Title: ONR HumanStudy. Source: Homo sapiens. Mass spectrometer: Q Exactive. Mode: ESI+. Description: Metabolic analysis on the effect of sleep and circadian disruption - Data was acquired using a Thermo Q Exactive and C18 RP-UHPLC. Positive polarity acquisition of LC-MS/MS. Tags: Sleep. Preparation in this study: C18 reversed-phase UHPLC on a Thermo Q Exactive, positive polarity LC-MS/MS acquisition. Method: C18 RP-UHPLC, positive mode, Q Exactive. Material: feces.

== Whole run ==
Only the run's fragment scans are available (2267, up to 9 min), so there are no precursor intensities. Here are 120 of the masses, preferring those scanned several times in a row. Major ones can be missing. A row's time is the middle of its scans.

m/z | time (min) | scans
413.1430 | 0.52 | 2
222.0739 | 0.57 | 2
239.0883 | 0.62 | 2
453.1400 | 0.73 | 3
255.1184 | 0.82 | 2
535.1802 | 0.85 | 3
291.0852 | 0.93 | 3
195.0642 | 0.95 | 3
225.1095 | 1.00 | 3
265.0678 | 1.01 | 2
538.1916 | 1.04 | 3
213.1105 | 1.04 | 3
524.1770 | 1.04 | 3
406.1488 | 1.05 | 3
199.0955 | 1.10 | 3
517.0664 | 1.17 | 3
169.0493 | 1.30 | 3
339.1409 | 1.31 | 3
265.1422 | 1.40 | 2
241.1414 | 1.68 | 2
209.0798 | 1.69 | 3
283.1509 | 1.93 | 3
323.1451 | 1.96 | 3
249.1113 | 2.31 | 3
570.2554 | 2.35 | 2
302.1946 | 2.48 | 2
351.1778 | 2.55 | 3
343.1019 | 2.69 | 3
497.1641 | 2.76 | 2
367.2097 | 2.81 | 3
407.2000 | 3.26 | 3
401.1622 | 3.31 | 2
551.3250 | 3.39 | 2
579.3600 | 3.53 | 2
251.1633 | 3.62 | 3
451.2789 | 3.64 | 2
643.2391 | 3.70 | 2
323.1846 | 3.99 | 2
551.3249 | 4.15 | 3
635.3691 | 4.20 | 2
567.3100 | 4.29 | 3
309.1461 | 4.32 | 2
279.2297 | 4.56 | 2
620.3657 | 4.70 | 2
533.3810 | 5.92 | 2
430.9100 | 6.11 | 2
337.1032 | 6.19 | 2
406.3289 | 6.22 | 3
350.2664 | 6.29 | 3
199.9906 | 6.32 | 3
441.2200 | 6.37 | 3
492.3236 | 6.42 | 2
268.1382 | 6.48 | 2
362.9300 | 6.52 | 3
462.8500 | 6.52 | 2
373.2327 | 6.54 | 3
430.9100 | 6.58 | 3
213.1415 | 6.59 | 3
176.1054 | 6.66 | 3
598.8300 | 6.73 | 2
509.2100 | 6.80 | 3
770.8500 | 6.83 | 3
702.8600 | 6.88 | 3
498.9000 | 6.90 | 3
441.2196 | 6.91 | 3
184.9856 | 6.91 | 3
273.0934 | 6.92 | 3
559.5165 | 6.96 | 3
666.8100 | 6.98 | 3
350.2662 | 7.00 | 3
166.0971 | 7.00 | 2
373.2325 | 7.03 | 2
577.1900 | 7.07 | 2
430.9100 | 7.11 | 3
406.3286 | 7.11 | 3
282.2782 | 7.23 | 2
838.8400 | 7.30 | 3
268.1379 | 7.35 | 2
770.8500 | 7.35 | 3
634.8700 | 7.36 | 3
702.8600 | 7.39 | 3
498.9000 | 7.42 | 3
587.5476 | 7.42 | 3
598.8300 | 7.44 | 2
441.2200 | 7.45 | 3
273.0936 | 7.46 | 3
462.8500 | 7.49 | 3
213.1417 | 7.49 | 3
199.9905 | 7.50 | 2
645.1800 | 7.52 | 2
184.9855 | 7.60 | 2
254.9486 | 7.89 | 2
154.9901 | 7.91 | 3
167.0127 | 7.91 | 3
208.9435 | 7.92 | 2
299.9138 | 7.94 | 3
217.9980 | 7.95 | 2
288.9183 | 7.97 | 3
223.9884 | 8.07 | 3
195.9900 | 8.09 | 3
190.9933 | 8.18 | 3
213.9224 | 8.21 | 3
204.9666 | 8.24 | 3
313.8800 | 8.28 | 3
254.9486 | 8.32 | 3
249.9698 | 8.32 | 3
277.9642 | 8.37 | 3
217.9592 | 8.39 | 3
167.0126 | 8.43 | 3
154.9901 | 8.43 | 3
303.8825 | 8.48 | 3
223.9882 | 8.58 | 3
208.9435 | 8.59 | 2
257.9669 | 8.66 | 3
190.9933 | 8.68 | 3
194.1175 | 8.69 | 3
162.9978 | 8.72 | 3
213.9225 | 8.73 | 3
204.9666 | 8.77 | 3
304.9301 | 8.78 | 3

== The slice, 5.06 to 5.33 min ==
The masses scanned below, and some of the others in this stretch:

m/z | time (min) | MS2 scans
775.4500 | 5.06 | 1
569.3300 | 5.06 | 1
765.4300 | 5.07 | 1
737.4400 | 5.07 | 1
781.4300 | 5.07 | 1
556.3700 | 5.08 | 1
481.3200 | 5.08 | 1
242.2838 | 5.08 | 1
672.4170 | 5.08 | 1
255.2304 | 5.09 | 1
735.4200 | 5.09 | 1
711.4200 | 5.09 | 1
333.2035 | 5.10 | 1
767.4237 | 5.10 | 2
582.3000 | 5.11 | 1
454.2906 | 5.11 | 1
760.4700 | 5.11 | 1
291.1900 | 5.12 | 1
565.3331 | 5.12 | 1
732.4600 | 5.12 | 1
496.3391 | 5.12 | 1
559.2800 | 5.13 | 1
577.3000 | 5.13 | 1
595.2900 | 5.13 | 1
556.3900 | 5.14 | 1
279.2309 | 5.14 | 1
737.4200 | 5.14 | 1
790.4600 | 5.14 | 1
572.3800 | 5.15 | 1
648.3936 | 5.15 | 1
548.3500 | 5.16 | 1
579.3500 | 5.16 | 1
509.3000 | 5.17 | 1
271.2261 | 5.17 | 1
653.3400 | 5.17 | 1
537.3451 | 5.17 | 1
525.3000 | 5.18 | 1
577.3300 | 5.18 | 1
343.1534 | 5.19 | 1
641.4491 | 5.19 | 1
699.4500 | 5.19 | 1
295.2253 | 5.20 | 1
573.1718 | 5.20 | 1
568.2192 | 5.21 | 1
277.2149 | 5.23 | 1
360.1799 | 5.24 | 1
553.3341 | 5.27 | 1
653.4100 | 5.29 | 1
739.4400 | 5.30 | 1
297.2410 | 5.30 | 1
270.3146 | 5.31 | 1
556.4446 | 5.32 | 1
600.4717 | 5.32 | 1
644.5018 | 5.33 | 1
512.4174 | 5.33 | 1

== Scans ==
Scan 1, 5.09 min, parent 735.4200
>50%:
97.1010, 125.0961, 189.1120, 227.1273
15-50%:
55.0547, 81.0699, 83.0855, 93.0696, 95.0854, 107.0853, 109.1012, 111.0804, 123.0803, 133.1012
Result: Low-mass fragments fit 133.1012 C10H13+, 109.1012 C8H13+, 107.0853 C8H11+, 97.1010 C7H13+, 95.0854 C7H11+, 93.0696 C7H9+, 83.0855 C6H11+, 81.0699 C6H9+, 55.0547 C4H7+.

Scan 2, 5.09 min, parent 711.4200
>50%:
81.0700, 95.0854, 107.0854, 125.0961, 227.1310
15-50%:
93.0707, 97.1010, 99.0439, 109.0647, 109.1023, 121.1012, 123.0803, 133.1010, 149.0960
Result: Low-mass fragments fit 133.1010 C10H13+, 121.1012 C9H13+, 109.1023 C8H13+, 107.0854 C8H11+, 97.1010 C7H13+, 95.0854 C7H11+, 93.0707 C7H9+, 81.0700 C6H9+.

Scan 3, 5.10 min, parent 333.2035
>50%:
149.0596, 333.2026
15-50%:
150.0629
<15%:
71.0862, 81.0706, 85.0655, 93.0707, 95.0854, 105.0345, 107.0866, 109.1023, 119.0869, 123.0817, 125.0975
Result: Ion C20H29O4+, likely [M+H]+ of C20H28O4; structure open. This scan alone may not settle the call.
Assigned peaks: 333.2026 C20H29O4+ precursor | 149.0596 C9H9O2+ | 109.1023 C8H13+ | 107.0866 C8H11+ | 105.0345 C7H5O+ | 95.0854 C7H11+ | 93.0707 C7H9+ | 85.0655 C5H9O+ | 81.0706 C6H9+ | 71.0862 C5H11+

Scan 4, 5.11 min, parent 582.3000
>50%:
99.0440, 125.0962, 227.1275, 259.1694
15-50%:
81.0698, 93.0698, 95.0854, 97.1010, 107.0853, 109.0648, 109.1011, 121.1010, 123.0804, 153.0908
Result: Low-mass fragments fit 121.1010 C9H13+, 109.1011 C8H13+, 107.0853 C8H11+, 97.1010 C7H13+, 95.0854 C7H11+, 93.0698 C7H9+, 81.0698 C6H9+.

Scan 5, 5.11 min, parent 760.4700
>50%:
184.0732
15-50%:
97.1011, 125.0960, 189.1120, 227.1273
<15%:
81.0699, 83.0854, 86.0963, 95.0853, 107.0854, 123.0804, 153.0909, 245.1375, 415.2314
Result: Low-mass fragments fit 107.0854 C8H11+, 97.1011 C7H13+, 95.0853 C7H11+, 86.0963 C5H12N+, 83.0854 C6H11+, 81.0699 C6H9+.

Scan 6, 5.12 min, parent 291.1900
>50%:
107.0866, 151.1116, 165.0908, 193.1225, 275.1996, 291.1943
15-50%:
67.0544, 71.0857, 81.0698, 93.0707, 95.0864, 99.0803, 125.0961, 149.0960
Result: Low-mass fragments fit 107.0866 C8H11+, 95.0864 C7H11+, 93.0707 C7H9+, 81.0698 C6H9+, 71.0857 C5H11+, 67.0544 C5H7+. Tentative formulas, best first: C13H27N2O5+, score 0.22.

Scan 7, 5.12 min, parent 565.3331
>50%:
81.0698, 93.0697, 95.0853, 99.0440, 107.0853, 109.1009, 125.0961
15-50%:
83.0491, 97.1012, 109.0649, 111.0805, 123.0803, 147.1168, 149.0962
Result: Low-mass fragments fit 147.1168 C11H15+, 109.1009 C8H13+, 107.0853 C8H11+, 97.1012 C7H13+, 95.0853 C7H11+, 93.0697 C7H9+, 81.0698 C6H9+.

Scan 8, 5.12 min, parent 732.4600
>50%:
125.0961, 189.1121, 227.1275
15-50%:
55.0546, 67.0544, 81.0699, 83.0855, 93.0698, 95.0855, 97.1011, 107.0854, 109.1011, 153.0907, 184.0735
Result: Low-mass fragments fit 109.1011 C8H13+, 107.0854 C8H11+, 97.1011 C7H13+, 95.0855 C7H11+, 93.0698 C7H9+, 83.0855 C6H11+, 81.0699 C6H9+, 67.0544 C5H7+, 55.0546 C4H7+. Tentative formulas, best first: C41H67NO8P+, score 0.29.

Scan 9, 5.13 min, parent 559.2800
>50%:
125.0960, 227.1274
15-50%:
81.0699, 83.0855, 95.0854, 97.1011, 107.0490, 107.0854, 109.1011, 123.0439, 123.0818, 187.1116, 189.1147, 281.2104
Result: Low-mass fragments fit 109.1011 C8H13+, 107.0854 C8H11+, 97.1011 C7H13+, 95.0854 C7H11+, 83.0855 C6H11+, 81.0699 C6H9+. Tentative formulas, best first: C21H43N4O13+, score 0.11.

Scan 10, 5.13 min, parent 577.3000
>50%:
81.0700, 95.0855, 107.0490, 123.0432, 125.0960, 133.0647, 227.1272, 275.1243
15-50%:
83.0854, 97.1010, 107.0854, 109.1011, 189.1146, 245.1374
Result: Low-mass fragments fit 109.1011 C8H13+, 107.0854 C8H11+, 97.1010 C7H13+, 95.0855 C7H11+, 83.0854 C6H11+, 81.0700 C6H9+.

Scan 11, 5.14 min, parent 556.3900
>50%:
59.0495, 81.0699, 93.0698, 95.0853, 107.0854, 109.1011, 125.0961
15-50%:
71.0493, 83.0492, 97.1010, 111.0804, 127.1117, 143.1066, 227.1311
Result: Low-mass fragments fit 109.1011 C8H13+, 107.0854 C8H11+, 97.1010 C7H13+, 95.0853 C7H11+, 93.0698 C7H9+, 81.0699 C6H9+, 59.0495 C3H7O+.

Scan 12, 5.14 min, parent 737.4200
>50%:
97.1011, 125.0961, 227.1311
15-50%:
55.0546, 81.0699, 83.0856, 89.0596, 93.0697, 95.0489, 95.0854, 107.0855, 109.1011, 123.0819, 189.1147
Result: Low-mass fragments fit 109.1011 C8H13+, 107.0855 C8H11+, 97.1011 C7H13+, 95.0854 C7H11+, 93.0697 C7H9+, 89.0596 C4H9O2+, 83.0856 C6H11+, 81.0699 C6H9+, 55.0546 C4H7+. Commonly read as 89.0596 (polyethylene glycol unit), though other structures fit.

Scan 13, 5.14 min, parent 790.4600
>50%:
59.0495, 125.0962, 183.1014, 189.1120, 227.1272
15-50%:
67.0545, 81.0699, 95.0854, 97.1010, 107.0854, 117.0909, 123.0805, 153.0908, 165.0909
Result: Low-mass fragments fit 107.0854 C8H11+, 97.1010 C7H13+, 95.0854 C7H11+, 81.0699 C6H9+, 67.0545 C5H7+, 59.0495 C3H7O+.

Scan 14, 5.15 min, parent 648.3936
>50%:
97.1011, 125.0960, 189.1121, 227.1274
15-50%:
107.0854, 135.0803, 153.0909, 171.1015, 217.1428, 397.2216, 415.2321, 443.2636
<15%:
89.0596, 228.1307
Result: Ion C32H58NO12+, likely [M+NH4]+ of C32H54O12; structure open. This scan alone may not settle the call.
Assigned peaks: 443.2636 C23H39O8+ | 415.2321 C21H35O8+ | 397.2216 C21H33O7+ | 227.1274 C12H19O4+ | 217.1428 C11H21O4+ | 189.1121 C9H17O4+ | 171.1015 C9H15O3+ | 153.0909 C9H13O2+ | 107.0854 C8H11+ | 97.1011 C7H13+ | 89.0596 C4H9O2+

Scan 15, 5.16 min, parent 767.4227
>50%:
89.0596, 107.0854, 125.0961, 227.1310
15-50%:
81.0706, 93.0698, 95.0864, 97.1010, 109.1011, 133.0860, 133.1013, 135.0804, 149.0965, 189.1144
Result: Ion formula probably C38H64NaO14+. Another ion of the same compound would help confirm this.
Assigned peaks: 149.0965 C10H13O+ | 133.1013 C10H13+ | 133.0860 C6H13O3+ | 109.1011 C8H13+ | 107.0854 C8H11+ | 97.1010 C7H13+ | 95.0864 C7H11+ | 93.0698 C7H9+ | 89.0596 C4H9O2+ | 81.0706 C6H9+

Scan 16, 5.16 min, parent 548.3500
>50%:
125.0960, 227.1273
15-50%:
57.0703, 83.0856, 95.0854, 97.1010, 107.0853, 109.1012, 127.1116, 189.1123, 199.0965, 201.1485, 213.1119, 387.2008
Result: Low-mass fragments fit 109.1012 C8H13+, 107.0853 C8H11+, 97.1010 C7H13+, 95.0854 C7H11+, 83.0856 C6H11+, 57.0703 C4H9+.

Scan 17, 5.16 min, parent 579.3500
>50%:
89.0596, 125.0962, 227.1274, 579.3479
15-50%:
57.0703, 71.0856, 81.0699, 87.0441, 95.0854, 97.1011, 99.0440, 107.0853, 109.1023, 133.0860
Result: Low-mass fragments fit 109.1023 C8H13+, 107.0853 C8H11+, 97.1011 C7H13+, 95.0854 C7H11+, 89.0596 C4H9O2+, 87.0441 C4H7O2+, 81.0699 C6H9+, 71.0856 C5H11+, 57.0703 C4H9+. Commonly read as 89.0596 (polyethylene glycol unit), though other structures fit. Tentative formulas, best first: C32H51O9+, score 0.21.

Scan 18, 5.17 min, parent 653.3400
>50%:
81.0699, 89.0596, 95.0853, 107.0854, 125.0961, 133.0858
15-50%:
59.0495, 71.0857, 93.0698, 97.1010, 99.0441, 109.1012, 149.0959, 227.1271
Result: Low-mass fragments fit 109.1012 C8H13+, 107.0854 C8H11+, 97.1010 C7H13+, 95.0853 C7H11+, 93.0698 C7H9+, 89.0596 C4H9O2+, 81.0699 C6H9+, 71.0857 C5H11+, 59.0495 C3H7O+. Commonly read as 89.0596 (polyethylene glycol unit), though other structures fit.

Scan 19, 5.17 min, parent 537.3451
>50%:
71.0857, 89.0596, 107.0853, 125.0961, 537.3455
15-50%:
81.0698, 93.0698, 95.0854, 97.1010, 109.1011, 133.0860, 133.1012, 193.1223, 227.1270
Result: Ion formula probably C30H49O8+. This scan alone may not settle the call.
Assigned peaks: 537.3455 C30H49O8+ precursor | 227.1270 C12H19O4+ | 193.1223 C12H17O2+ | 133.1012 C10H13+ | 109.1011 C8H13+ | 107.0853 C8H11+ | 97.1010 C7H13+ | 95.0854 C7H11+ | 93.0698 C7H9+ | 81.0698 C6H9+ | 71.0857 C5H11+

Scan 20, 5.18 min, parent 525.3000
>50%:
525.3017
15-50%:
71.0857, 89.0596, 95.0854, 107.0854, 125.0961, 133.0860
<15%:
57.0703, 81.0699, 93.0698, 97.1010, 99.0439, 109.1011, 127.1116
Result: Low-mass fragments fit 109.1011 C8H13+, 107.0854 C8H11+, 97.1010 C7H13+, 95.0854 C7H11+, 93.0698 C7H9+, 89.0596 C4H9O2+, 81.0699 C6H9+, 71.0857 C5H11+, 57.0703 C4H9+. Commonly read as 89.0596 (polyethylene glycol unit), though other structures fit.

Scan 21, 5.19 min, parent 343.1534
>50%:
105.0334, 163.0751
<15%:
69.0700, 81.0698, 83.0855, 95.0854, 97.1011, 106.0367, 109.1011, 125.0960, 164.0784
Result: [M+H]+ of C20H22O5; best candidate, uncertain: Di(propylene glycol) dibenzoate, CC(COCC(C)OC(=O)c1ccccc1)OC(=O)c1ccccc1. Class: Benzene and substituted derivatives.
Ranked candidates for C20H22O5 [M+H]+: 0.59 Di(propylene glycol) dibenzoate, CC(COCC(C)OC(=O)c1ccccc1)OC(=O)c1ccccc1 | 0.11 2-(2-benzoyloxypropoxy)propyl benzoate, CC(COC(=O)c1ccccc1)OCC(C)OC(=O)c1ccccc1 | 0.10 3-(3-benzoyloxypropoxy)propyl benzoate, O=C(OCCCOCCCOC(=O)c1ccccc1)c1ccccc1 | 0.09 2-(1-benzoyloxypropan-2-yloxy)propyl benzoate, CC(COC(=O)c1ccccc1)OC(C)COC(=O)c1ccccc1 | 0.11 other
Assigned peaks: 163.0751 C10H11O2+ | 109.1011 C8H13+ | 105.0334 C7H5O+ | 97.1011 C7H13+ | 95.0854 C7H11+ | 83.0855 C6H11+ | 81.0698 C6H9+

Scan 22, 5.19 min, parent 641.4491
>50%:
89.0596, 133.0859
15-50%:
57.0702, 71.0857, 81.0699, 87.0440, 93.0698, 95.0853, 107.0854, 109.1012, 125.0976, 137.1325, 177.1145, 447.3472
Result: Low-mass fragments fit 137.1325 C10H17+, 109.1012 C8H13+, 107.0854 C8H11+, 95.0853 C7H11+, 93.0698 C7H9+, 89.0596 C4H9O2+, 87.0440 C4H7O2+, 81.0699 C6H9+, 71.0857 C5H11+, 57.0702 C4H9+. Commonly read as 89.0596 (polyethylene glycol unit), though other structures fit.

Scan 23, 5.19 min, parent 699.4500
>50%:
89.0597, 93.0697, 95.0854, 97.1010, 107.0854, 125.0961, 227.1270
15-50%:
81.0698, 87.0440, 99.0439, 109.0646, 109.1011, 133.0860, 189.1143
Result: Low-mass fragments fit 109.1011 C8H13+, 107.0854 C8H11+, 97.1010 C7H13+, 95.0854 C7H11+, 93.0697 C7H9+, 89.0597 C4H9O2+, 87.0440 C4H7O2+, 81.0698 C6H9+. Commonly read as 89.0597 (polyethylene glycol unit), though other structures fit.

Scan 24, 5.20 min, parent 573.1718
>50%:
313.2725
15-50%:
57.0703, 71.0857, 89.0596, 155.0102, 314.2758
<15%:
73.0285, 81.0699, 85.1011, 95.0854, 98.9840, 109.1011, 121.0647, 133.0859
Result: Ion C30H30NaO10+, likely [M+Na]+ of C30H30O10; structure open. Another ion of the same compound would help confirm this.
Assigned peaks: 133.0859 C6H13O3+ | 121.0647 C8H9O+ | 109.1011 C8H13+ | 95.0854 C7H11+ | 89.0596 C4H9O2+ | 85.1011 C6H13+ | 81.0699 C6H9+ | 73.0285 C3H5O2+ | 71.0857 C5H11+ | 57.0703 C4H9+

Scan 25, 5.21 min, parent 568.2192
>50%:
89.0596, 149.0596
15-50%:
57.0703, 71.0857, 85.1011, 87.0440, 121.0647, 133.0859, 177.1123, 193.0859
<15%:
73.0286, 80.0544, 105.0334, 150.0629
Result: Elutes with scan 24, and together they fit one molecule, C30H30O10, as [M+Na]+ there and [M+NH4]+ here. That would make the ion C30H34NO10+.
Ranked candidates for C30H30O10 [M+NH4]+: 0.15 O=C(OCCOCCOC(=O)c1ccccc1C(=O)OCCOCCOC(=O)c1ccccc1)c1ccccc1 (in silico) | 0.85 other
Assigned peaks: 193.0859 C11H13O3+ | 177.1123 C8H17O4+ | 149.0596 C9H9O2+ | 133.0859 C6H13O3+ | 121.0647 C8H9O+ | 105.0334 C7H5O+ | 89.0596 C4H9O2+ | 87.0440 C4H7O2+ | 85.1011 C6H13+ | 73.0286 C3H5O2+ | 71.0857 C5H11+ | 57.0703 C4H9+

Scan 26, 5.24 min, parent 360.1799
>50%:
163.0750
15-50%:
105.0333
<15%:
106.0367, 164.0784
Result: Comes out with scan 21, and the two masses fit one molecule, C20H22O5, as [M+H]+ there and [M+NH4]+ here. [M+NH4]+ of C20H22O5; best candidate, uncertain: Di(propylene glycol) dibenzoate, CC(COCC(C)OC(=O)c1ccccc1)OC(=O)c1ccccc1. Class: Benzene and substituted derivatives.
Ranked candidates for C20H22O5 [M+NH4]+: 0.63 Di(propylene glycol) dibenzoate, CC(COCC(C)OC(=O)c1ccccc1)OC(=O)c1ccccc1 | 0.14 2-(2-benzoyloxypropoxy)propyl benzoate, CC(COC(=O)c1ccccc1)OCC(C)OC(=O)c1ccccc1 | 0.06 2-(1-benzoyloxypropan-2-yloxy)propyl benzoate, CC(COC(=O)c1ccccc1)OC(C)COC(=O)c1ccccc1 | 0.04 3-(3-benzoyloxypropoxy)propyl benzoate, O=C(OCCCOCCCOC(=O)c1ccccc1)c1ccccc1 | 0.13 other
Assigned peaks: 163.0750 C10H11O2+ | 105.0333 C7H5O+

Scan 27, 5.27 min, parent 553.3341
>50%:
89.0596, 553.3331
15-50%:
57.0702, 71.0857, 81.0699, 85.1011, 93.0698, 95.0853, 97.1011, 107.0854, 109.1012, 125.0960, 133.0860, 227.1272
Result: Ion formula probably C28H50NaO9+.
Assigned peaks: 553.3331 C28H50NaO9+ precursor | 227.1272 C12H19O4+ | 133.0860 C6H13O3+ | 109.1012 C8H13+ | 107.0854 C8H11+ | 97.1011 C7H13+ | 95.0853 C7H11+ | 93.0698 C7H9+ | 89.0596 C4H9O2+ | 85.1011 C6H13+ | 81.0699 C6H9+ | 71.0857 C5H11+ | 57.0702 C4H9+

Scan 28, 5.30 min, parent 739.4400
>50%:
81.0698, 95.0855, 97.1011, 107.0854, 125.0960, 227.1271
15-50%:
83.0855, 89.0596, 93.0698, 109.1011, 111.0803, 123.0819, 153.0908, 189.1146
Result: Low-mass fragments fit 109.1011 C8H13+, 107.0854 C8H11+, 97.1011 C7H13+, 95.0855 C7H11+, 93.0698 C7H9+, 89.0596 C4H9O2+, 83.0855 C6H11+, 81.0698 C6H9+. Commonly read as 89.0596 (polyethylene glycol unit), though other structures fit.

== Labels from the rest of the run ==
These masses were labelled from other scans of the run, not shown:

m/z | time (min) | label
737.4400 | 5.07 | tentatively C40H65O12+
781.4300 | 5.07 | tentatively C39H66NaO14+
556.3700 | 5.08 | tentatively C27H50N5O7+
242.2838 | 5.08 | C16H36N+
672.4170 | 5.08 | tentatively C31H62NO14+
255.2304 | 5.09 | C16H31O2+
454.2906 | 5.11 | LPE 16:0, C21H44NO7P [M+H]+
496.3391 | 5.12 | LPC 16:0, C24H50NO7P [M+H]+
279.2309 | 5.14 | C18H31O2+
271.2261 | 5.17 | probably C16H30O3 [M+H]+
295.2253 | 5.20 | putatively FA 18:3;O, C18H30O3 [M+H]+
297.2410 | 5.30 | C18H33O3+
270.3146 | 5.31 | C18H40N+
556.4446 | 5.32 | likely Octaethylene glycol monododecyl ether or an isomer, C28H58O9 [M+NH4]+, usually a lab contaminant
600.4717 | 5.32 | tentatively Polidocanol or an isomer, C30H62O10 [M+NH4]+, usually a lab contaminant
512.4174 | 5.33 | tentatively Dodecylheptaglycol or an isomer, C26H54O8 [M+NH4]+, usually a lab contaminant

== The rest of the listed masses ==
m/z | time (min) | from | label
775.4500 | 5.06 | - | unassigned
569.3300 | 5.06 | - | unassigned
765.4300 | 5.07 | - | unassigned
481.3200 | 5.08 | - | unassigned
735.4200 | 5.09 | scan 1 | unassigned
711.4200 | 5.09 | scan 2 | unassigned
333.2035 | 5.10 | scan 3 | probably C20H28O4 [M+H]+
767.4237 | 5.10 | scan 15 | tentatively C38H64NaO14+
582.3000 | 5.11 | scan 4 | unassigned
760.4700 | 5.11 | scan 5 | unassigned
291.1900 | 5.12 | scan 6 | unassigned
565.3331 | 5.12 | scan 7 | unassigned
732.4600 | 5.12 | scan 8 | unassigned
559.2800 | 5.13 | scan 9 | unassigned
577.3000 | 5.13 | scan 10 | unassigned
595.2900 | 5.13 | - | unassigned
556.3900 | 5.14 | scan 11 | unassigned
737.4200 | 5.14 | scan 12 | unassigned
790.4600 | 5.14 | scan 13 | unassigned
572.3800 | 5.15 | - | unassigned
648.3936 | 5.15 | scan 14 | probably C32H54O12 [M+NH4]+
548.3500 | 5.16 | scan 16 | unassigned
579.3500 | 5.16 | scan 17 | unassigned
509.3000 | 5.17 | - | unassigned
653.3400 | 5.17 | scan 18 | unassigned
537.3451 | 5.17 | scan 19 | tentatively C30H49O8+
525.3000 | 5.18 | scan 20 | unassigned
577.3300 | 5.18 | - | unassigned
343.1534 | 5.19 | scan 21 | tentatively Di(propylene glycol) dibenzoate, C20H22O5 [M+H]+, usually a lab contaminant
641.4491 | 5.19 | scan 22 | unassigned
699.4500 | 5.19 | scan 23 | unassigned
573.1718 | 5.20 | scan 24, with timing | probably [M+Na]+ of the molecule that gives 568.2192 (C30H30O10)
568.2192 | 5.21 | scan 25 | probably C30H30O10 [M+NH4]+
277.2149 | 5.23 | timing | probably [M+H-H2O]+ of the molecule that gives 295.2253 (putatively FA 18:3;O)
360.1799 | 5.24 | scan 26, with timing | probably [M+NH4]+ of the molecule that gives 343.1534 (tentatively Di(propylene glycol) dibenzoate), usually a lab contaminant
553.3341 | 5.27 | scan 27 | tentatively C28H50NaO9+
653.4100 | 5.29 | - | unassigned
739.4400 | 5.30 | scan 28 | unassigned
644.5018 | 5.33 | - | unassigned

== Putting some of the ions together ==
- At 5.19 min, 2 masses probably come from one molecule, tentatively Di(propylene glycol) dibenzoate (C20H22O5), usually a lab contaminant: 343.1534 [M+H]+ and 360.1799 [M+NH4]+.
- At 5.20 min, 2 masses probably come from one molecule, putatively FA 18:3;O (C18H30O3): 295.2253 [M+H]+ and 277.2149 [M+H-H2O]+.
- At 5.21 min, 2 masses probably come from one molecule, C30H30O10: 568.2192 [M+NH4]+ and 573.1718 [M+Na]+.